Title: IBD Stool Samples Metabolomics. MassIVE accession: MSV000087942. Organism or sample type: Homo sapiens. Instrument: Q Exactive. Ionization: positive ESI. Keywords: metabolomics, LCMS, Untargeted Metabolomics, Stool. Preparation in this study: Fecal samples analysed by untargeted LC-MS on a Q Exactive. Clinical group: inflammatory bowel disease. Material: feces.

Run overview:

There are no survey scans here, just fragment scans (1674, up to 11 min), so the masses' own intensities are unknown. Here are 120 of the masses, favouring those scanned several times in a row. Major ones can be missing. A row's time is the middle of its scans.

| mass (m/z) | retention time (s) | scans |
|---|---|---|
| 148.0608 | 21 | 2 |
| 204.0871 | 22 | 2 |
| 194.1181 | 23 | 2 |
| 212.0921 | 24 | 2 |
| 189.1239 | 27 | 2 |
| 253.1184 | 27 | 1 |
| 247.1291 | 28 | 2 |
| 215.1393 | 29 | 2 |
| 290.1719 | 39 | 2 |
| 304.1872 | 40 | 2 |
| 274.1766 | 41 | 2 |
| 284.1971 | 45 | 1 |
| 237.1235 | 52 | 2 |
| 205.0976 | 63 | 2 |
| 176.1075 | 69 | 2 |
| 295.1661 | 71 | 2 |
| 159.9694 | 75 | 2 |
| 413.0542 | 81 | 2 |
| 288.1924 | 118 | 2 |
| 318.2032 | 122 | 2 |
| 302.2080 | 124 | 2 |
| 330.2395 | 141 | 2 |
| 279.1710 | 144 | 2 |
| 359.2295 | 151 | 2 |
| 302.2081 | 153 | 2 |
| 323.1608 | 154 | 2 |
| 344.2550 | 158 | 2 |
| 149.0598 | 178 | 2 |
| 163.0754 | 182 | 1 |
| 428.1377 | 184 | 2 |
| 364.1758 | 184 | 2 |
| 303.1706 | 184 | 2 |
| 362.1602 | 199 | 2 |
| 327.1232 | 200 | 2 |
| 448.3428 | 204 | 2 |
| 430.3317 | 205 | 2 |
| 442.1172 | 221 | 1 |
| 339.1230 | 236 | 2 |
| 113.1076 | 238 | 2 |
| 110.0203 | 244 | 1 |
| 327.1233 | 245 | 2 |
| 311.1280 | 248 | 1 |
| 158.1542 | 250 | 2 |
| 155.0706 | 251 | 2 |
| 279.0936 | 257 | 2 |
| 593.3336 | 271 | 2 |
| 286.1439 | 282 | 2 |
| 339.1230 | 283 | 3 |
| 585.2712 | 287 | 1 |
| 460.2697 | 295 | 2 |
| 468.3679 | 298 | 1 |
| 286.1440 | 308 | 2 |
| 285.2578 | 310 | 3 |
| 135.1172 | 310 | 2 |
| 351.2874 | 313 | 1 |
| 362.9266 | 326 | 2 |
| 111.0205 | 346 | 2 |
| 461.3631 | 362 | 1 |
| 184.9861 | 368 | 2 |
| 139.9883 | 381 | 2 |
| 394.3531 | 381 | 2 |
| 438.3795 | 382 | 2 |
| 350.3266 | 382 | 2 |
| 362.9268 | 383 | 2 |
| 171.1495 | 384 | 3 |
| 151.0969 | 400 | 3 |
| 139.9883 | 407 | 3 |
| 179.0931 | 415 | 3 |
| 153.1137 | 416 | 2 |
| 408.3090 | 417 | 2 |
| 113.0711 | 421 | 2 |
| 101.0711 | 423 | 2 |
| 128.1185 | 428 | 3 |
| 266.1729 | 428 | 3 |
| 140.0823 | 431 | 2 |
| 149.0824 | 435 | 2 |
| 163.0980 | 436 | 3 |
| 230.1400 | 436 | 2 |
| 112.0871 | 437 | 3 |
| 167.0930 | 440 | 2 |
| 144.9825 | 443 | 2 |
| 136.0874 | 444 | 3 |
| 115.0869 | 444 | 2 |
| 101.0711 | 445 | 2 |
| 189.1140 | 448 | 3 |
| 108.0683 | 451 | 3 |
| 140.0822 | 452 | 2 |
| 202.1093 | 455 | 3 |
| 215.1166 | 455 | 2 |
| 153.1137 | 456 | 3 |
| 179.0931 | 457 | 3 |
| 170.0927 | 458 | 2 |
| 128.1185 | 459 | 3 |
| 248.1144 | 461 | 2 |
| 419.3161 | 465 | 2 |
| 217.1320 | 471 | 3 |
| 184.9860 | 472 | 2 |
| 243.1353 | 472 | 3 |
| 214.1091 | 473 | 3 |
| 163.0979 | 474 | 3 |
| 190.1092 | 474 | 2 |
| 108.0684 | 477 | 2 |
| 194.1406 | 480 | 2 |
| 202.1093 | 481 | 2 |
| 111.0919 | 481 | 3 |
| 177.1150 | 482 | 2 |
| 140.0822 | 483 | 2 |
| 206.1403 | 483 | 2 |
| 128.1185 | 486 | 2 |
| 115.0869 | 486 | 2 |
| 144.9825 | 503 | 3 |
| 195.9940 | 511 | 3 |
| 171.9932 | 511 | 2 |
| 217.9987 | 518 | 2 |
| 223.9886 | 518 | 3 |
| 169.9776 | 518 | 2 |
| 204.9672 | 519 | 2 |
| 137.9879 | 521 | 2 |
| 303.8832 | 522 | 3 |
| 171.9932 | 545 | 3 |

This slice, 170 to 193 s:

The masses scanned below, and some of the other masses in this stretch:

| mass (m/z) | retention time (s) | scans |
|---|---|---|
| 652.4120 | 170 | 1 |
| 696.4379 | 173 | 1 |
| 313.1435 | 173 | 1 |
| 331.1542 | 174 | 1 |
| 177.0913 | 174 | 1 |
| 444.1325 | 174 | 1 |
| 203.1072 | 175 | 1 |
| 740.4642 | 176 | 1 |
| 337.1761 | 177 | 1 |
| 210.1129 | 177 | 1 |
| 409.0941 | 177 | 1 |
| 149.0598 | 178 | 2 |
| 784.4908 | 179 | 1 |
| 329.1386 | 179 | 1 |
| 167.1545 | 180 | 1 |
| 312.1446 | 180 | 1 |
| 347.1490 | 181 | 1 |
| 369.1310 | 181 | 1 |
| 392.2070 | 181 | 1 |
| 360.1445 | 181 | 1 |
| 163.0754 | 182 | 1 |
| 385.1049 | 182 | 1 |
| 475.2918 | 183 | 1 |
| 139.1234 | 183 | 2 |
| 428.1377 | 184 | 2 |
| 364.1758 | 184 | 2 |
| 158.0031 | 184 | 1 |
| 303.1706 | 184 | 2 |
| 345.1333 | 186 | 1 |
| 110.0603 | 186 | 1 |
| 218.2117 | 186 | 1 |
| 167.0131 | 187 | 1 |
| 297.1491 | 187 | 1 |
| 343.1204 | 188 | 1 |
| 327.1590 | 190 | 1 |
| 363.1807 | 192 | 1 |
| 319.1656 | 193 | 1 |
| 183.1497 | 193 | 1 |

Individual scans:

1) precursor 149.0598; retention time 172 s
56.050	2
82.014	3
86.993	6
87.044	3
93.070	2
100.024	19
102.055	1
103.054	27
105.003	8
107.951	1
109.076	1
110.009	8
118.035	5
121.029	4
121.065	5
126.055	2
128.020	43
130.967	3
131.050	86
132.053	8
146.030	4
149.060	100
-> C9H9O2+; most likely C9H8O2 as [M+H]+. No structure assigned. Estimated probability 0.76.
Peak assignments: m/z 103.054 C8H7+ (loss of CH2O2); m/z 121.029 C7H5O2+ (loss of C2H4); m/z 121.065 C8H9O+ (loss of CO); m/z 131.050 C9H7O+ (loss of H2O); m/z 149.060 C9H9O2+ (precursor)

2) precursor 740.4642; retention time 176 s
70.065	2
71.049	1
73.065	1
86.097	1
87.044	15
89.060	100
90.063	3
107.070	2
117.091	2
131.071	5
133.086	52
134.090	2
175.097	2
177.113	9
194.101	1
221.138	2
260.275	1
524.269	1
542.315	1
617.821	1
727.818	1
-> [M+NH4]+ of C32H66O17, probably HO-PEG16-OH, OCCOCCOCCOCCOCCOCCOCCOCCOCCOCCOCCOCCOCCOCCOCCOCCO. Estimated probability 0.84.
Ranked candidates for C32H66O17 [M+NH4]+: HO-PEG16-OH, OCCOCCOCCOCCOCCOCCOCCOCCOCCOCCOCCOCCOCCOCCOCCOCCO: 0.84; not listed: 0.16
Peak assignments: m/z 87.044 C4H7O2+; m/z 89.060 C4H9O2+ from *CCOCCO; m/z 131.071 C6H11O3+; m/z 133.086 C6H13O3+ from *CCOCCOCCO; m/z 177.113 C8H17O4+ from *CCOCCOCCOCCO

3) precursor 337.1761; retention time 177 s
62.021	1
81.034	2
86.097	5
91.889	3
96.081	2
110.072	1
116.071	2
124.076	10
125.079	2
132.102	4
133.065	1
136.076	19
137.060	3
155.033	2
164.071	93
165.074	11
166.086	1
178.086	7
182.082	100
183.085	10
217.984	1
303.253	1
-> C17H25N2O5+; most likely C17H24N2O5 as [M+H]+. No structure assigned. A better scan would help confirm this. Estimated probability 0.76.
Peak assignments: m/z 86.097 C5H12N+; m/z 124.076 C7H10NO+; m/z 132.102 C6H14NO2+; m/z 136.076 C8H10NO+; m/z 164.071 C9H10NO2+; m/z 178.086 C10H12NO2+; m/z 182.082 C9H12NO3+

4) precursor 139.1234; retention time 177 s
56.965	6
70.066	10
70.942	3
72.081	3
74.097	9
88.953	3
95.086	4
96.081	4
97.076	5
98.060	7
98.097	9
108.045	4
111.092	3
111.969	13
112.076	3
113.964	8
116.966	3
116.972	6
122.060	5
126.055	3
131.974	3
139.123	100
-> Ion formula probably C8H15N2+. A better scan would help confirm this.

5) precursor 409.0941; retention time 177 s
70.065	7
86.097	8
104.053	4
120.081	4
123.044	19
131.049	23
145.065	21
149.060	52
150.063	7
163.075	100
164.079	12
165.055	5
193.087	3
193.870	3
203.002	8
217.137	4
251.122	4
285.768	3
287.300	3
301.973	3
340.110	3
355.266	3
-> Ion formula C19H21O8S+; adduct and structure open. Estimated probability 0.95.
Peak assignments: m/z 123.044 C7H7O2+; m/z 131.049 C9H7O+; m/z 145.065 C10H9O+; m/z 149.060 C9H9O2+; m/z 163.075 C10H11O2+; m/z 165.055 C9H9O3+; m/z 203.002 C7H7O5S+

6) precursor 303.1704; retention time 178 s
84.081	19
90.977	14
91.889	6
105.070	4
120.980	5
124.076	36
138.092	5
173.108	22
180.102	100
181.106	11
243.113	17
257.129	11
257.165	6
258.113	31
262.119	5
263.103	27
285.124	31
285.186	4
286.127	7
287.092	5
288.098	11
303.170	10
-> Ion formula C17H23N2O3+; adduct and structure open. A better scan would help confirm this. Estimated probability 0.96.
Peak assignments: m/z 84.081 C5H10N+; m/z 105.070 C8H9+; m/z 124.076 C7H10NO+; m/z 138.092 C8H12NO+; m/z 173.108 C11H13N2+; m/z 180.102 C10H14NO2+; m/z 243.113 C14H15N2O2+ (loss of C3H8O); m/z 257.129 C15H17N2O2+ (loss of C2H6O); m/z 257.165 C16H21N2O+ (loss of CH2O2); m/z 258.113 C15H16NO3+ (loss of C2H7N); m/z 303.170 C17H23N2O3+ (precursor)

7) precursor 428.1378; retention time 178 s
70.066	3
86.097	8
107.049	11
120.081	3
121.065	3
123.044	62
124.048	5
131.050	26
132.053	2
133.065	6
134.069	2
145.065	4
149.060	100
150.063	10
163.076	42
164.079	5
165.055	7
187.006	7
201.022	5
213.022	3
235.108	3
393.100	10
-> Ion formula probably C19H26NO8S+. Estimated probability 0.58.
Ranked candidates for C19H22O8S [M+NH4]+: 1,7-bis(3,4-dihydroxyphenyl)-5-oxoheptane-3-sulfonic acid, O=C(CCc1ccc(O)c(O)c1)CC(CCc1ccc(O)c(O)c1)S(=O)(=O)O: 0.22; not listed: 0.78
Peak assignments: m/z 107.049 C7H7O+; m/z 123.044 C7H7O2+; m/z 131.050 C9H7O+; m/z 133.065 C9H9O+; m/z 145.065 C10H9O+; m/z 149.060 C9H9O2+; m/z 163.076 C10H11O2+; m/z 165.055 C9H9O3+; m/z 187.006 C7H7O4S+; m/z 201.022 C8H9O4S+

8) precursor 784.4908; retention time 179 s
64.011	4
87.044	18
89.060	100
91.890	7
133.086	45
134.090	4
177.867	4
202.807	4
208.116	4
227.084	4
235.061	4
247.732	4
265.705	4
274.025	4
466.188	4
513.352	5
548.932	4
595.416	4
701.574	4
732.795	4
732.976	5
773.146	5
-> Tentatively HO-PEG17-OH, OCCOCCOCCOCCOCCOCCOCCOCCOCCOCCOCCOCCOCCOCCOCCOCCOCCO (C34H70O18, [M+NH4]+). A better scan would help confirm this. Estimated probability 0.61.
Ranked candidates for C34H70O18 [M+NH4]+: HO-PEG17-OH, OCCOCCOCCOCCOCCOCCOCCOCCOCCOCCOCCOCCOCCOCCOCCOCCOCCO: 0.61; not listed: 0.39
Peak assignments: m/z 87.044 C4H7O2+; m/z 89.060 C4H9O2+; m/z 133.086 C6H13O3+

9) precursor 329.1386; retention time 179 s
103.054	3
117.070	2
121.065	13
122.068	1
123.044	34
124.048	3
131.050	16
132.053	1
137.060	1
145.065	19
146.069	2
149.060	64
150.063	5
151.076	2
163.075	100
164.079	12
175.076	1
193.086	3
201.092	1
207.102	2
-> Ion formula C19H21O5+; adduct and structure open. Estimated probability 1.00.
Ranked candidates: 1,7-bis(3,4-dihydroxyphenyl)-6-hydroxyheptan-3-one, O=C(CCc1ccc(O)c(O)c1)CCC(O)Cc1ccc(O)c(O)c1 as [M+H-H2O]+: 0.29; Hirsutanonol, O=C(CCc1ccc(O)c(O)c1)CC(O)CCc1ccc(O)c(O)c1 as [M+H-H2O]+: 0.10; hirsutanone, O=C(C=CCCc1ccc(O)c(O)c1)CCc1ccc(O)c(O)c1 as [M+H]+: 0.05; not listed: 0.56
Peak assignments: m/z 121.065 C8H9O+; m/z 123.044 C7H7O2+; m/z 131.050 C9H7O+; m/z 145.065 C10H9O+; m/z 149.060 C9H9O2+; m/z 163.075 C10H11O2+

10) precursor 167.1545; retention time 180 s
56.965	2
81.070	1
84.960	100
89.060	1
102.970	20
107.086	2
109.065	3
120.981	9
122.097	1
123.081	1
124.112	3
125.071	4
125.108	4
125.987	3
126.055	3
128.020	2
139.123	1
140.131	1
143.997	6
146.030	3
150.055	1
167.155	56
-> Ion formula probably C10H19N2+. The call may need more than this one scan. Some main peaks are unassigned, so the spectrum may be mixed.

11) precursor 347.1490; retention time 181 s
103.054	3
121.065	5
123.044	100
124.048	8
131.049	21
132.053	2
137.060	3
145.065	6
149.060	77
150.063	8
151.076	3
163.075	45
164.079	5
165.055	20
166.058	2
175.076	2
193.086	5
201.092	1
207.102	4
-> [M+H]+ of C19H22O6; a weak lead is Hirsutanonol, O=C(CCc1ccc(O)c(O)c1)CC(O)CCc1ccc(O)c(O)c1 or something close to it. Estimated probability 0.51.
Ranked candidates for C19H22O6 [M+H]+: Hirsutanonol, O=C(CCc1ccc(O)c(O)c1)CC(O)CCc1ccc(O)c(O)c1: 0.23; 1,7-bis(3,4-dihydroxyphenyl)-6-hydroxyheptan-3-one, O=C(CCc1ccc(O)c(O)c1)CCC(O)Cc1ccc(O)c(O)c1: 0.21; not listed: 0.56
Peak assignments: m/z 121.065 C8H9O+; m/z 123.044 C7H7O2+; m/z 131.049 C9H7O+; m/z 145.065 C10H9O+; m/z 149.060 C9H9O2+; m/z 163.075 C10H11O2+; m/z 165.055 C9H9O3+; m/z 193.086 C11H13O3+; m/z 207.102 C12H15O3+

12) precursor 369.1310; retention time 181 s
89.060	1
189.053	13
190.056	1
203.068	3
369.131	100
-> C19H22NaO6+; most likely C19H22O6 as [M+Na]+. No structure assigned. Estimated probability 0.84.
Ranked candidates for C19H22O6 [M+Na]+: COc1ccc(C2Oc3c(ccc(OC)c3OC)CC2O)cc1OC: 0.47; C=C(C)C(OC(C)=O)C(OCC)c1c(OC)ccc2ccc(=O)oc12: 0.04; not listed: 0.49
Peak assignments: m/z 189.053 C9H10NaO3+; m/z 203.068 C10H12NaO3+; m/z 369.131 C19H22NaO6+ (precursor)

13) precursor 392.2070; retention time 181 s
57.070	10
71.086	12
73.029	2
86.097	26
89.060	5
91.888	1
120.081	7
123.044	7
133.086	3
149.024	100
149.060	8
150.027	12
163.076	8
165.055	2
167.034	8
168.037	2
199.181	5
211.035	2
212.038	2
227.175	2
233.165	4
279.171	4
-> Ion formula probably C21H30NO6+. The call may need more than this one scan. Estimated probability 0.59.
Peak assignments: m/z 57.070 C4H9+; m/z 71.086 C5H11+; m/z 123.044 C7H7O2+; m/z 149.024 C8H5O3+; m/z 149.060 C9H9O2+; m/z 163.076 C10H11O2+; m/z 167.034 C8H7O4+

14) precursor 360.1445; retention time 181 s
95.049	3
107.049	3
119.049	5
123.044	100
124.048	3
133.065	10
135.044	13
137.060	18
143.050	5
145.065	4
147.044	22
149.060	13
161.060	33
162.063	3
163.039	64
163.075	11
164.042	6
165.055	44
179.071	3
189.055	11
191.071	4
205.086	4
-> Ion formula C19H22NO6+; adduct and structure open. Estimated probability 1.00.
Peak assignments: m/z 119.049 C8H7O+; m/z 123.044 C7H7O2+; m/z 133.065 C9H9O+; m/z 135.044 C8H7O2+; m/z 137.060 C8H9O2+; m/z 143.050 C10H7O+; m/z 147.044 C9H7O2+; m/z 149.060 C9H9O2+; m/z 161.060 C10H9O2+; m/z 163.039 C9H7O3+; m/z 163.075 C10H11O2+; m/z 165.055 C9H9O3+; m/z 189.055 C11H9O3+; m/z 191.071 C11H11O3+

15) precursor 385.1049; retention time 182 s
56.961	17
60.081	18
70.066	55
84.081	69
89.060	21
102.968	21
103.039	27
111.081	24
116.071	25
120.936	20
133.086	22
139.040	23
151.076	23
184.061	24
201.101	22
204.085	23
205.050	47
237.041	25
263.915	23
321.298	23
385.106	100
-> Elutes with scan 11, and the two masses fit one molecule, C19H22O6, as [M+H]+ there and [M+K]+ here. From this scan alone: Small ions: 139.040 C7H7O3+, 133.086 C6H13O3+, 116.071 C5H10NO2+, 111.081 C7H11O+, 103.039 C4H7O3+, 89.060 C4H9O2+, 84.081 C5H10N+, 70.066 C4H8N+, 60.081 C3H10N+.

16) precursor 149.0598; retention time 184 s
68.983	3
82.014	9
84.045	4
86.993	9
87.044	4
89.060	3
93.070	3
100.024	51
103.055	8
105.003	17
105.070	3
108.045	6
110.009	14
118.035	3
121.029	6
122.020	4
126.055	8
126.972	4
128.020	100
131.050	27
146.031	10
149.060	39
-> C9H9O2+; most likely C9H8O2 as [M+H]+. No structure assigned. Some main peaks are unassigned, so the spectrum may be mixed.

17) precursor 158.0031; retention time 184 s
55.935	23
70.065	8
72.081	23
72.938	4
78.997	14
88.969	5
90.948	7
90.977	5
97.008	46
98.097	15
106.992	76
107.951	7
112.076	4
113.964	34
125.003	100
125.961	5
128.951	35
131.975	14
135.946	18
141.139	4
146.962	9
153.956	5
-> Unknown.

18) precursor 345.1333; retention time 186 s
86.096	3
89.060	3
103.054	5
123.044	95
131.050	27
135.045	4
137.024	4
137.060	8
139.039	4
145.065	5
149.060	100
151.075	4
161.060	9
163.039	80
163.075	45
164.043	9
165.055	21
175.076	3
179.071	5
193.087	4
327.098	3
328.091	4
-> Ion formula C19H21O6+; adduct and structure open. Estimated probability 1.00.
Peak assignments: m/z 103.054 C8H7+; m/z 123.044 C7H7O2+; m/z 131.050 C9H7O+; m/z 137.060 C8H9O2+; m/z 139.039 C7H7O3+; m/z 145.065 C10H9O+; m/z 149.060 C9H9O2+; m/z 151.075 C9H11O2+; m/z 161.060 C10H9O2+; m/z 163.039 C9H7O3+; m/z 163.075 C10H11O2+; m/z 165.055 C9H9O3+; m/z 179.071 C10H11O3+; m/z 193.087 C11H13O3+

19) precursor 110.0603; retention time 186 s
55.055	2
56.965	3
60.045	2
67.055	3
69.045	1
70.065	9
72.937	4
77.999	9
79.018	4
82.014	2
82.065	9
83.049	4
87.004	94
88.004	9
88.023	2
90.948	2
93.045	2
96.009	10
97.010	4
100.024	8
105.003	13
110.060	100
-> Ion formula probably C6H8NO+. Possibly formed in the source. Some main peaks are unassigned, so the spectrum may be mixed.

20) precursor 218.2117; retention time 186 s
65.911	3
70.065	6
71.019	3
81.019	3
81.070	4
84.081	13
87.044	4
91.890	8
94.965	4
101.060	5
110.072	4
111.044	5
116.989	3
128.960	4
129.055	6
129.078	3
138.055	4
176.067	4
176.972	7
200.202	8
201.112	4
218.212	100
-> Ion formula C12H28NO2+; adduct and structure open.

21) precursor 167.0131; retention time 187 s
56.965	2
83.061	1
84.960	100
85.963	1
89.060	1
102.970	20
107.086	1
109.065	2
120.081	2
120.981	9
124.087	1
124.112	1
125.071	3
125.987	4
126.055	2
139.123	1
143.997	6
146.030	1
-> Reads as inorganic or metal-containing ion. Estimated probability 0.80.

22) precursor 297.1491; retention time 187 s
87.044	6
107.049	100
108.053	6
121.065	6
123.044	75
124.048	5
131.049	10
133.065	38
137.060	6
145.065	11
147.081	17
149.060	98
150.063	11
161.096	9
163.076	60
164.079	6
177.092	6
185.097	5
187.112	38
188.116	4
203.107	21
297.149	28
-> Level 3: related to the [M+H-H2O]+ ion of Knemolic acid C, O=C(O)c1c(O)cccc1CCCCCCc1ccccc1, with +O (+15.9949 Da). Ion formula C19H21O3+. The formula is firmer than the structure.
Peak assignments: m/z 107.049 C7H7O+; m/z 121.065 C8H9O+; m/z 123.044 C7H7O2+; m/z 131.049 C9H7O+; m/z 133.065 C9H9O+; m/z 137.060 C8H9O2+; m/z 145.065 C10H9O+; m/z 147.081 C10H11O+; m/z 149.060 C9H9O2+; m/z 161.096 C11H13O+; m/z 163.076 C10H11O2+; m/z 177.092 C11H13O2+; m/z 185.097 C13H13O+; m/z 203.107 C13H15O2+ (loss of C6H6O); m/z 297.149 C19H21O3+ (precursor)

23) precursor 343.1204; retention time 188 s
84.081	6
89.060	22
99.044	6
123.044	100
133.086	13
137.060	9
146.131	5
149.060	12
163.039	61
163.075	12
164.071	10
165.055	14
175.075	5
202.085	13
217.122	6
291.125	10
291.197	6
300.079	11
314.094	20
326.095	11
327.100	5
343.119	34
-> Precursor loses NH3 to 326.095. Small ions: 137.060 C8H9O2+, 133.086 C6H13O3+, 123.044 C7H7O2+, 99.044 C5H7O2+, 89.060 C4H9O2+, 84.081 C5H10N+.

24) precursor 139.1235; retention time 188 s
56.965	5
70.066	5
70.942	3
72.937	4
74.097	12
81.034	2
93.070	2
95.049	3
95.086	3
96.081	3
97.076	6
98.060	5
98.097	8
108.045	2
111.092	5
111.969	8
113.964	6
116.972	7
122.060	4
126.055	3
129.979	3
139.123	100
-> Ion formula probably C8H15N2+. A better scan would help confirm this.

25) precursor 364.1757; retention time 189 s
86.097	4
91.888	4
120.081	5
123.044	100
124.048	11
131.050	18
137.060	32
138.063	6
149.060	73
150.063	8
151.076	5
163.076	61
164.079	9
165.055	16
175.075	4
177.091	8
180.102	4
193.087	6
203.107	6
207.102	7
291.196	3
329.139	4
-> Appears at about the same time as scan 11, and together they fit one molecule, C19H22O6, as [M+H]+ there and [M+NH4]+ here. So this ion is probably C19H26NO6+.
Ranked candidates for C19H22O6 [M+NH4]+: Hirsutanonol, O=C(CCc1ccc(O)c(O)c1)CC(O)CCc1ccc(O)c(O)c1: 0.42; 1,7-bis(3,4-dihydroxyphenyl)-6-hydroxyheptan-3-one, O=C(CCc1ccc(O)c(O)c1)CCC(O)Cc1ccc(O)c(O)c1: 0.28; not listed: 0.30
Peak assignments: m/z 123.044 C7H7O2+; m/z 131.050 C9H7O+; m/z 137.060 C8H9O2+; m/z 149.060 C9H9O2+; m/z 151.076 C9H11O2+; m/z 163.076 C10H11O2+; m/z 165.055 C9H9O3+; m/z 175.075 C11H11O2+; m/z 177.091 C11H13O2+; m/z 180.102 C10H14NO2+; m/z 193.087 C11H13O3+; m/z 203.107 C13H15O2+; m/z 207.102 C12H15O3+; m/z 329.139 C19H21O5+ (loss of H2O + NH3)

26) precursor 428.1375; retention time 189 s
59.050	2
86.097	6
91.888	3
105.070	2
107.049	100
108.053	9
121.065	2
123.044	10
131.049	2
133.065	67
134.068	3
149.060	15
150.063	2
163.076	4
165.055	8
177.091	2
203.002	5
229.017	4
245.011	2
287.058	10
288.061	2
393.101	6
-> Small ions: 123.044 C7H7O2+, 107.049 C7H7O+, 86.097 C5H12N+. Ranked ion formulas (unconfirmed): C19H26NO8S+, score 0.33; C22H23ClN3O4+, score 0.21.

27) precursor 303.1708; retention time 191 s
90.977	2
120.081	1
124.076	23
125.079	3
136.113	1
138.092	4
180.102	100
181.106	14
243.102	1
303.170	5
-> Ion formula probably C17H23N2O3+. Estimated probability 0.53.
Peak assignments: m/z 124.076 C7H10NO+; m/z 180.102 C10H14NO2+; m/z 303.170 C17H23N2O3+ (precursor)

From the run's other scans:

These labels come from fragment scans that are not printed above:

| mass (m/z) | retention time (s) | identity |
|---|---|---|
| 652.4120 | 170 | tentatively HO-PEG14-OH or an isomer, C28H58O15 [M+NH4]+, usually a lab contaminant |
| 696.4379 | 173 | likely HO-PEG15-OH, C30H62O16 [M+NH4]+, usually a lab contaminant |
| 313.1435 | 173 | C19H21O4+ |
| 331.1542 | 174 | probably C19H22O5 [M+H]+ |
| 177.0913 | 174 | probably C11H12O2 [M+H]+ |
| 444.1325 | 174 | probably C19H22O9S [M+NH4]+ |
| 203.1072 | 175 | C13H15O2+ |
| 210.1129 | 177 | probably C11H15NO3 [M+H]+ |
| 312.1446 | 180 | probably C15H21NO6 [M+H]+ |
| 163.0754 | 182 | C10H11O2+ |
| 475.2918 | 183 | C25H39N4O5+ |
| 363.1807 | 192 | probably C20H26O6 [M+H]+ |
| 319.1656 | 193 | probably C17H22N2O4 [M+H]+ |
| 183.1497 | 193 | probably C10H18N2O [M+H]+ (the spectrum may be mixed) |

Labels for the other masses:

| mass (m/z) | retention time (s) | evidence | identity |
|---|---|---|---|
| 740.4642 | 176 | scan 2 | likely HO-PEG16-OH, C32H66O17 [M+NH4]+, usually a lab contaminant |
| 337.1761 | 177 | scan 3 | probably C17H24N2O5 [M+H]+ |
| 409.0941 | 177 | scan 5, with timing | probably [M+H-H2O]+ of the molecule that gives 444.1325 (C19H22O9S) |
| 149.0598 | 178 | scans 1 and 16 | probably C9H8O2 [M+H]+ |
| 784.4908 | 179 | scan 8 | tentatively HO-PEG17-OH, C34H70O18 [M+NH4]+, usually a lab contaminant |
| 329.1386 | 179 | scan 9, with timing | probably [M+H-H2O]+ of the molecule that gives 347.1490 (tentatively Hirsutanonol or an isomer) |
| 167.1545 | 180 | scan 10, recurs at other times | tentatively C10H19N2+ (the spectrum may be mixed) (perhaps background, or a peak's tail) |
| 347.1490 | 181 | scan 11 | tentatively Hirsutanonol or an isomer, C19H22O6 [M+H]+ |
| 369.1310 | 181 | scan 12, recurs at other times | probably C19H22O6 [M+Na]+ (perhaps background, or a peak's tail) |
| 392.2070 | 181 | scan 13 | tentatively C21H30NO6+ |
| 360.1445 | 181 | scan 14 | C19H22NO6+ |
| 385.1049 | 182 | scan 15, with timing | probably [M+K]+ of the molecule that gives 347.1490 (tentatively Hirsutanonol or an isomer) |
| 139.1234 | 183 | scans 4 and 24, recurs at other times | tentatively C8H15N2+ (perhaps background, or a peak's tail) |
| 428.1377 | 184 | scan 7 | tentatively C19H26NO8S+ |
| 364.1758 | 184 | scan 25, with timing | probably [M+NH4]+ of the molecule that gives 347.1490 (tentatively Hirsutanonol or an isomer) |
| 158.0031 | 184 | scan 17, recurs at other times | not assigned (perhaps background, or a peak's tail) |
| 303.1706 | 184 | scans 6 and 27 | probably C17H23N2O3+ |
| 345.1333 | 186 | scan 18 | C19H21O6+ |
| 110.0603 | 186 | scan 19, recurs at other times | tentatively C6H8NO+ (the spectrum may be mixed) (perhaps background, or a peak's tail) |
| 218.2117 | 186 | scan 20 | probably C12H28NO2+ |
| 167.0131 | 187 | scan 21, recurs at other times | probably an inorganic or metal-containing ion (perhaps background, or a peak's tail) |
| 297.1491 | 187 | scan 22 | C19H21O3+ |
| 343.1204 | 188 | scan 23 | not assigned |
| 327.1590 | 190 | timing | probably [M+H-2H2O]+ of the molecule that gives 363.1807 (C20H26O6) |

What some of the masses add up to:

- At 174 s, 2 masses probably come from one molecule, C19H22O9S: 444.1325 [M+NH4]+ and 409.0941 [M+H-H2O]+.
- At 181 s, 4 masses probably come from one molecule, tentatively Hirsutanonol or an isomer (C19H22O6): 347.1490 [M+H]+, 364.1758 [M+NH4]+, 385.1049 [M+K]+ and 329.1386 [M+H-H2O]+.
- At 192 s, 2 masses probably come from one molecule, C20H26O6: 363.1807 [M+H]+ and 327.1590 [M+H-2H2O]+.